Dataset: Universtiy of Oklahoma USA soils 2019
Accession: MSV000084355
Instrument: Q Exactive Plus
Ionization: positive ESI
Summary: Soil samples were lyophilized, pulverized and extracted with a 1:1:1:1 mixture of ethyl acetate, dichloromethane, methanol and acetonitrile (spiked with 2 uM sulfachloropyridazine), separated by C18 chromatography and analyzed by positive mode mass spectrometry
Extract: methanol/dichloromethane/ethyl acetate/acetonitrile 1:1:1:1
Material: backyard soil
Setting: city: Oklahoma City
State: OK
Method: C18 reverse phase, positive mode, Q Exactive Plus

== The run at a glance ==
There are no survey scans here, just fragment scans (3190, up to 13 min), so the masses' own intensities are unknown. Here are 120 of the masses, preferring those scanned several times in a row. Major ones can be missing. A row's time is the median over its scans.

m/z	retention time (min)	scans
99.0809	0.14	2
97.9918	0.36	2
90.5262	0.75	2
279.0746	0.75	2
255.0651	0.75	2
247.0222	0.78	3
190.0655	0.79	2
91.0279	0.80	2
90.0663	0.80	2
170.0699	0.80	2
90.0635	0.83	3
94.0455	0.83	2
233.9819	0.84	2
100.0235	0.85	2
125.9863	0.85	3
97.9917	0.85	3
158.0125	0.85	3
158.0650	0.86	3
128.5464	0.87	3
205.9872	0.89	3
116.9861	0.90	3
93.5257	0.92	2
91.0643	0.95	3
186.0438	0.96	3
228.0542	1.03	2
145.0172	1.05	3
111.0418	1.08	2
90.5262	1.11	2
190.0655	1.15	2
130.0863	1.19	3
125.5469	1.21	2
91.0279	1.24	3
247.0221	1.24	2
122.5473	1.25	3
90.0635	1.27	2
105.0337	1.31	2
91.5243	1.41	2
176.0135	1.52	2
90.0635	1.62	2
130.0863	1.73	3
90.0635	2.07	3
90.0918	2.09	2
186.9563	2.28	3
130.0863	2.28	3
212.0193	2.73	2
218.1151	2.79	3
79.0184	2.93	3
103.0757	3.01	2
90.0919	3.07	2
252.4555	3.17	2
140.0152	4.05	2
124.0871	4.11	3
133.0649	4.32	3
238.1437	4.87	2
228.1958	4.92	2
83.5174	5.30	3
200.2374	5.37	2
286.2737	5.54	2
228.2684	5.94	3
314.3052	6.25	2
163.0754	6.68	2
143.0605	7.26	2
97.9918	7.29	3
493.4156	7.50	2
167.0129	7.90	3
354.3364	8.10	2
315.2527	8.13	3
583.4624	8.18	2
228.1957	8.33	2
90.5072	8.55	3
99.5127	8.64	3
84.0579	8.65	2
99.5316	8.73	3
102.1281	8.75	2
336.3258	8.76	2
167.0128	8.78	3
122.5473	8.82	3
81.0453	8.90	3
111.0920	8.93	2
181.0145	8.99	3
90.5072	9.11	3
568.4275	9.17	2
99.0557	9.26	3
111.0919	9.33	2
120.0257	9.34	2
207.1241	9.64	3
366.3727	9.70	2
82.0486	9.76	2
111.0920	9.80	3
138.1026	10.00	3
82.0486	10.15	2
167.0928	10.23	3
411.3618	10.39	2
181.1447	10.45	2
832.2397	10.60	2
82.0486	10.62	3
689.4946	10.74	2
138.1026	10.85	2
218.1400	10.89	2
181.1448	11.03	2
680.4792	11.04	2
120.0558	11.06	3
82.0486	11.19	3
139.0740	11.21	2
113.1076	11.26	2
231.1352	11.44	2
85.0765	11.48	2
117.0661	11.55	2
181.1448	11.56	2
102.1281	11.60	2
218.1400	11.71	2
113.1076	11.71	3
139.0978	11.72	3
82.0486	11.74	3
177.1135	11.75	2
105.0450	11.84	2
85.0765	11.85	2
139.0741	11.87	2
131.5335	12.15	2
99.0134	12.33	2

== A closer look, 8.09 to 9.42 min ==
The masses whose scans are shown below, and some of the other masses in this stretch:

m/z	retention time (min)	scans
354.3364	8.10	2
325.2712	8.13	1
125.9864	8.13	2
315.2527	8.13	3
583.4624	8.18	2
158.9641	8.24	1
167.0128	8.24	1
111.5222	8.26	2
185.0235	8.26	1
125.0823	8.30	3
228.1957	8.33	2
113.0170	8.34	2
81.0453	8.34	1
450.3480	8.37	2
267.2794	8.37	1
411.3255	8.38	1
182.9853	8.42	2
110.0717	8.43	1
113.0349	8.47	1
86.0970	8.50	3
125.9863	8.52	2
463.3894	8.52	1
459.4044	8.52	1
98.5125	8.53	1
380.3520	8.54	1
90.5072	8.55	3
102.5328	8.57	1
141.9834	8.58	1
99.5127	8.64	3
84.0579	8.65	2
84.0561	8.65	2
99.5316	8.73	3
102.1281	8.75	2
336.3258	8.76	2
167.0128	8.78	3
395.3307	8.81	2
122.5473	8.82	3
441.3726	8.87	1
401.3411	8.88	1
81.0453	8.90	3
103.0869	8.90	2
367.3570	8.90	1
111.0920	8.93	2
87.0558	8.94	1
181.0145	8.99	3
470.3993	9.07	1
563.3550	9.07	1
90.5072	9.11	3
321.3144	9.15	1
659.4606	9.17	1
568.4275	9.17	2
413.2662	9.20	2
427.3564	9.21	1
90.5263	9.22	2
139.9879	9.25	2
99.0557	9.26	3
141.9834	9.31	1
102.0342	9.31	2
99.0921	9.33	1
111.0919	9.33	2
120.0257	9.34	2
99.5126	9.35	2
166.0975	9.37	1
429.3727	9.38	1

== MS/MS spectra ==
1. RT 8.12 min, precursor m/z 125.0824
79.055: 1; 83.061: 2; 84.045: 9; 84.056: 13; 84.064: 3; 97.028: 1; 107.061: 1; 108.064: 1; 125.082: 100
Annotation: By mass alone: 84.045 C4H6NO+, 83.061 C4H7N2+.

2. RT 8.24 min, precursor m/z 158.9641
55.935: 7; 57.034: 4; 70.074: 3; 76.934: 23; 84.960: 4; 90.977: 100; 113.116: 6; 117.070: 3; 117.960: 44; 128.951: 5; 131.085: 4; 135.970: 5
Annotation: Likely salt cluster ion. (p = 0.80)

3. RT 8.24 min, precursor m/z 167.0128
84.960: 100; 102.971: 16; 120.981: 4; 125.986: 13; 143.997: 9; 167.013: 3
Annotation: Likely inorganic or metal-containing ion. (p = 0.80)

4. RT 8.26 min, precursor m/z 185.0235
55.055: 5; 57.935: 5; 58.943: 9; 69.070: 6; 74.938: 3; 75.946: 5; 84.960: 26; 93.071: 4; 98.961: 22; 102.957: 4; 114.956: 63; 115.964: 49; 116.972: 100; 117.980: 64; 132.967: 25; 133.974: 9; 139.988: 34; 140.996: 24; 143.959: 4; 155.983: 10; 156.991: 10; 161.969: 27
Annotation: Likely inorganic or metal-containing ion. (p = 0.80)

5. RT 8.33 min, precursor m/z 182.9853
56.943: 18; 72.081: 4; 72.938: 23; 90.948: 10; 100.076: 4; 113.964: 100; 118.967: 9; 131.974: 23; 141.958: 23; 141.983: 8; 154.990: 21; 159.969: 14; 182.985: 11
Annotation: Likely inorganic or metal-containing ion. (p = 0.80)

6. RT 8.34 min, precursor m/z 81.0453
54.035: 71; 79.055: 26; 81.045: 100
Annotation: C4H5N2+; most likely C4H4N2 as [M+H]+. No structure assigned. (p = 0.75).
Fragment ions: 54.035 C3H4N+; 81.045 C4H5N2+ (precursor)
Possible structures for C4H4N2 [M+H]+ (probability): Pyrazine, c1cnccn1, p=22%; Pyrimidine, c1cncnc1, p=16%; Pyridazine, c1ccnnc1, p=5%; other, p=57%

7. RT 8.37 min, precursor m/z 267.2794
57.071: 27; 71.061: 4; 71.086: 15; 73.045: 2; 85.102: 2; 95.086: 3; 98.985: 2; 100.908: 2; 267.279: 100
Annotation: Tentative composition C17H35N2+. (p = 0.87).
Fragment ions: 57.071 C4H9+; 71.061 C3H7N2+; 71.086 C5H11+; 85.102 C6H13+; 95.086 C7H11+; 267.279 C17H35N2+ (precursor)

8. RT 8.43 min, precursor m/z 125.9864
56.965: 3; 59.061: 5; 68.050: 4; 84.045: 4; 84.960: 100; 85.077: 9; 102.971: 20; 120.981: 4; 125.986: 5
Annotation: Unassigned.

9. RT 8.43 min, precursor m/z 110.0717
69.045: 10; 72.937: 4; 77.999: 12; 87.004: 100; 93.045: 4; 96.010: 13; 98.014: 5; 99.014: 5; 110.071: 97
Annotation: C5H8N3+; most likely C5H7N3 as [M+H]+. No structure assigned.

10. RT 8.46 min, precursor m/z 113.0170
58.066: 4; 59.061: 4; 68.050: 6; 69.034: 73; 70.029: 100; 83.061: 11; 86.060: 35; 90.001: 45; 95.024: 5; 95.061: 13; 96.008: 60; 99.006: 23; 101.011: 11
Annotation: No annotation.

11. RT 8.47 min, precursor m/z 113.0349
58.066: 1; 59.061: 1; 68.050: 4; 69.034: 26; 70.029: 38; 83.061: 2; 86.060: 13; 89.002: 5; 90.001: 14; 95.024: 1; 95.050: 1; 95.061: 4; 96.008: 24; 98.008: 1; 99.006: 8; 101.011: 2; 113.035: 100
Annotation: Tentatively Uracil, O=c1cc[nH]c(=O)[nH]1 (C4H4N2O2, [M+H]+).

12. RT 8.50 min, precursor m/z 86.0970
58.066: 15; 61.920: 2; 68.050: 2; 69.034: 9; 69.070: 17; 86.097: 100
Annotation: C5H12N+; most likely C5H11N as [M+H]+. No structure assigned. (p = 0.90).
Fragment ions: 58.066 C3H8N+; 69.070 C5H9+; 86.097 C5H12N+ (precursor)
Possible structures for C5H11N [M+H]+ (probability): Piperidine, C1CCNCC1, p=41%; 3-methylbutan-1-imine, CC(C)CC=N, p=10%; 2-methylbutan-1-imine, CCC(C)C=N, p=4%; other, p=45%

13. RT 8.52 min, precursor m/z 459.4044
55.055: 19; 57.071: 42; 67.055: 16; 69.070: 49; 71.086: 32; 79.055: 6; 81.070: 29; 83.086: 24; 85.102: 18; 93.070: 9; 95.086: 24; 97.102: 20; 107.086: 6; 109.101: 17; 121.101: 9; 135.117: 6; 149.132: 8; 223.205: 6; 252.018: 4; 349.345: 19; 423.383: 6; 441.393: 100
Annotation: A weak lead: MG 24:0;O, C27H54O5, [M+H]+. (p = 0.56).
Fragment ions: 55.055 C4H7+; 57.071 C4H9+; 67.055 C5H7+; 69.070 C5H9+; 71.086 C5H11+; 79.055 C6H7+; 81.070 C6H9+; 83.086 C6H11+; 85.102 C6H13+; 93.070 C7H9+; 95.086 C7H11+; 97.102 C7H13+; 107.086 C8H11+; 109.101 C8H13+; 121.101 C9H13+; 135.117 C10H15+; 149.132 C11H17+; 223.205 C15H27O+; 423.383 C27H51O3+; 441.393 C27H53O4+

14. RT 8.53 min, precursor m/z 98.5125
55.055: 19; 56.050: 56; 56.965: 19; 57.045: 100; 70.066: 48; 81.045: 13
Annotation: Not annotated.

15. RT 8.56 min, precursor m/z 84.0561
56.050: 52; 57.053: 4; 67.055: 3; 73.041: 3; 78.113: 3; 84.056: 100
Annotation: C3H6N3+; most likely C3H5N3 as [M+H]+. No structure assigned.

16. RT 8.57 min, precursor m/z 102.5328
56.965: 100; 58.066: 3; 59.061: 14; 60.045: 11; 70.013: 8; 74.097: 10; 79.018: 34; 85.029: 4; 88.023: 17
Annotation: Not annotated.

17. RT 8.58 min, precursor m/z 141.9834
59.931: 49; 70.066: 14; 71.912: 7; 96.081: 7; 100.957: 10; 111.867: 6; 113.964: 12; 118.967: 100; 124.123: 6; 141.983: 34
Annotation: Likely inorganic or metal-containing ion. This scan alone may not settle the call. (p = 0.78)

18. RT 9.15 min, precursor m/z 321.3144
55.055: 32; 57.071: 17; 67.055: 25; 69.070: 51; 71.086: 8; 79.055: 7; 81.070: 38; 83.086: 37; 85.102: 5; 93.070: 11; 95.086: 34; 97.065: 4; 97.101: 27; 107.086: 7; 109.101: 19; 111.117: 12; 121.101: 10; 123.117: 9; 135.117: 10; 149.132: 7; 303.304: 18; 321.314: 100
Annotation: Composition C22H41O+; not identified further. (p = 1.00). Likely class: Fatty Acyls.
Fragment ions: 55.055 C4H7+; 57.071 C4H9+; 67.055 C5H7+; 69.070 C5H9+; 71.086 C5H11+; 79.055 C6H7+; 81.070 C6H9+; 83.086 C6H11+; 85.102 C6H13+; 93.070 C7H9+; 95.086 C7H11+; 97.065 C6H9O+; 97.101 C7H13+; 107.086 C8H11+; 109.101 C8H13+; 111.117 C8H15+; 121.101 C9H13+; 123.117 C9H15+; 135.117 C10H15+; 149.132 C11H17+; 303.304 C22H39+; 321.314 C22H41O+ (precursor)

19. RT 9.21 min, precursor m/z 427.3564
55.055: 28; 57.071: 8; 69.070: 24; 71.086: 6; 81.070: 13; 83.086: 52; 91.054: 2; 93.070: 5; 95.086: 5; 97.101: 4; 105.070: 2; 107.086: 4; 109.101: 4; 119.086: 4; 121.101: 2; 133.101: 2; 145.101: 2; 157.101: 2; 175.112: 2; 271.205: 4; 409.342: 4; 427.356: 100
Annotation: Composition C29H47O2+; not identified further. (p = 1.00). Likely class: Steroids and steroid derivatives.
Fragment ions: 55.055 C4H7+; 57.071 C4H9+; 69.070 C5H9+; 71.086 C5H11+; 81.070 C6H9+; 83.086 C6H11+; 93.070 C7H9+; 95.086 C7H11+; 97.101 C7H13+; 107.086 C8H11+; 109.101 C8H13+; 119.086 C9H11+; 133.101 C10H13+; 271.205 C19H27O+; 427.356 C29H47O2+ (precursor)

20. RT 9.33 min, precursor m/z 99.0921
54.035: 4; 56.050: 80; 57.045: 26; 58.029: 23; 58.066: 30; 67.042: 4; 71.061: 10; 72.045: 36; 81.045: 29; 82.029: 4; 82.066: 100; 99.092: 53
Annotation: Composition C5H11N2+; not identified further. (p = 0.99).
Fragment ions: 54.035 C3H4N+; 56.050 C3H6N+; 57.045 C2H5N2+; 58.066 C3H8N+; 71.061 C3H7N2+; 82.066 C5H8N+; 99.092 C5H11N2+ (precursor)

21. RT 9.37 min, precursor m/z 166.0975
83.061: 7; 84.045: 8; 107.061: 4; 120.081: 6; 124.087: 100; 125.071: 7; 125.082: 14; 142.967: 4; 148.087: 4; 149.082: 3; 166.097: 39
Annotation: C8H12N3O+; most likely C8H11N3O as [M+H]+. No structure assigned. (p = 0.87).
Fragment ions: 83.061 C4H7N2+; 84.045 C4H6NO+; 124.087 C6H10N3+; 125.071 C6H9N2O+; 166.097 C8H12N3O+ (precursor)
Possible structures for C8H11N3O [M+H]+ (probability): N-(2,5-dimethylpyrimidin-4-yl)acetamide, CC(=O)Nc1nc(C)ncc1C (in silico), p=9%; CC(=O)Nc1cnc(C)nc1C (in silico), p=4%; CC(=O)Nc1nc(C)cnc1C (in silico), p=4%; other, p=83%

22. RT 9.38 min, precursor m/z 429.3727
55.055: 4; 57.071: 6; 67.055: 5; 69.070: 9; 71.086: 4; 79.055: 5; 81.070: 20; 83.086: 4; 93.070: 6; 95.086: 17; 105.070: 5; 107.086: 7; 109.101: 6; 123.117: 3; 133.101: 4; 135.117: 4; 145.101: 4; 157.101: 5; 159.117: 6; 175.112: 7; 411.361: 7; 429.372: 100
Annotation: Level 3: related to the [M+H-H2O]+ ion of cholestan-6-oxo-3,5-diol (LMST01010126), CC(C)CCCC(C)C1CCC2C3CC(=O)C4(O)CC(O)CCC4(C)C3CCC12C, with +C2H4 (+28.0313 Da). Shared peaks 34, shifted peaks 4. That gives C29H49O2+. The scaffold is a hypothesis.
Fragment ions: 55.055 C4H7+; 57.071 C4H9+; 67.055 C5H7+; 69.070 C5H9+; 71.086 C5H11+; 81.070 C6H9+; 83.086 C6H11+; 93.070 C7H9+; 95.086 C7H11+; 105.070 C8H9+; 107.086 C8H11+; 109.101 C8H13+; 123.117 C9H15+; 133.101 C10H13+; 135.117 C10H15+; 145.101 C11H13+; 157.101 C12H13+; 159.117 C12H15+; 175.112 C12H15O+; 411.361 C29H47O+; 429.372 C29H49O2+ (precursor)

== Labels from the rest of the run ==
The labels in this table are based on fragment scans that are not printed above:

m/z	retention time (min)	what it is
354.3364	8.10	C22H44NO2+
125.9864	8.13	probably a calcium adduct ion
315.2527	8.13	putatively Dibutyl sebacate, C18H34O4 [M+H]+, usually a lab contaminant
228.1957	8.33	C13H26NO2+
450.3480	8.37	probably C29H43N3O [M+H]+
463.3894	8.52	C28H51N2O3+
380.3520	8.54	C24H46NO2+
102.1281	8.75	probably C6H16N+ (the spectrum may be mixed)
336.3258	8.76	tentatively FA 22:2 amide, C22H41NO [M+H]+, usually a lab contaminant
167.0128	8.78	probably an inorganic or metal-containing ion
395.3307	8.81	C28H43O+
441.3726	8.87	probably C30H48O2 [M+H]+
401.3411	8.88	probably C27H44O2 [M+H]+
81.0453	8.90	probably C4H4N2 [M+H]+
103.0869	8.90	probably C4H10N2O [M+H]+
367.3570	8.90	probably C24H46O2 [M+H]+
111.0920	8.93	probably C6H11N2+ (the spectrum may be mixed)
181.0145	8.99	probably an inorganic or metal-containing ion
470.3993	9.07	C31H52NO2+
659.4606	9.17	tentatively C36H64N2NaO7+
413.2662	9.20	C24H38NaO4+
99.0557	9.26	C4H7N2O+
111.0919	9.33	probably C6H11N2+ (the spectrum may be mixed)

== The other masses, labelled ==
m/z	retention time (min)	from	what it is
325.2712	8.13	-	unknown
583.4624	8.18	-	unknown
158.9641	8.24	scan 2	probably a salt cluster ion
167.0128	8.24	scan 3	probably an inorganic or metal-containing ion
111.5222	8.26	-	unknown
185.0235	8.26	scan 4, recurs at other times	probably an inorganic or metal-containing ion (perhaps background, or a peak's tail)
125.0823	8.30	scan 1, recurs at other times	unknown (perhaps background, or a peak's tail)
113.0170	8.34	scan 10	unknown
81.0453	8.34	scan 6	probably C4H4N2 [M+H]+
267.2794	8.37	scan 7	tentatively C17H35N2+
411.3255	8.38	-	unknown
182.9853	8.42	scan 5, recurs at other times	probably an inorganic or metal-containing ion (perhaps background, or a peak's tail)
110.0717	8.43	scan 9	probably C5H7N3 [M+H]+
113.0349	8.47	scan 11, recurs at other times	tentatively Uracil, C4H4N2O2 [M+H]+ (perhaps background, or a peak's tail)
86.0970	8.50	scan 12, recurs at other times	probably C5H11N [M+H]+ (perhaps background, or a peak's tail)
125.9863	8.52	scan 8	unknown
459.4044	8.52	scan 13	tentatively MG 24:0;O, C27H54O5 [M+H]+
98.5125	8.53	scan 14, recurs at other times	unknown (perhaps background, or a peak's tail)
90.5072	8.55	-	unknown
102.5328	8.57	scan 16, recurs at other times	unknown (perhaps background, or a peak's tail)
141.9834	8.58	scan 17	probably an inorganic or metal-containing ion
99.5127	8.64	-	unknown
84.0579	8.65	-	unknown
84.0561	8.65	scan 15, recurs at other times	probably C3H5N3 [M+H]+ (perhaps background, or a peak's tail)
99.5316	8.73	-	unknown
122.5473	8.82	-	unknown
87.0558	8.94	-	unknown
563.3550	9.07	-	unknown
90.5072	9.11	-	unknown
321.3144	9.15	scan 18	C22H41O+
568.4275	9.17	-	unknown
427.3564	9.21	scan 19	C29H47O2+
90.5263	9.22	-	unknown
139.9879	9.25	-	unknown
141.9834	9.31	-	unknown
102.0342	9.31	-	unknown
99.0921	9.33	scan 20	C5H11N2+
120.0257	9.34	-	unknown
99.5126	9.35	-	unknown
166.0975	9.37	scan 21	probably C8H11N3O [M+H]+
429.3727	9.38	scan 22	C29H49O2+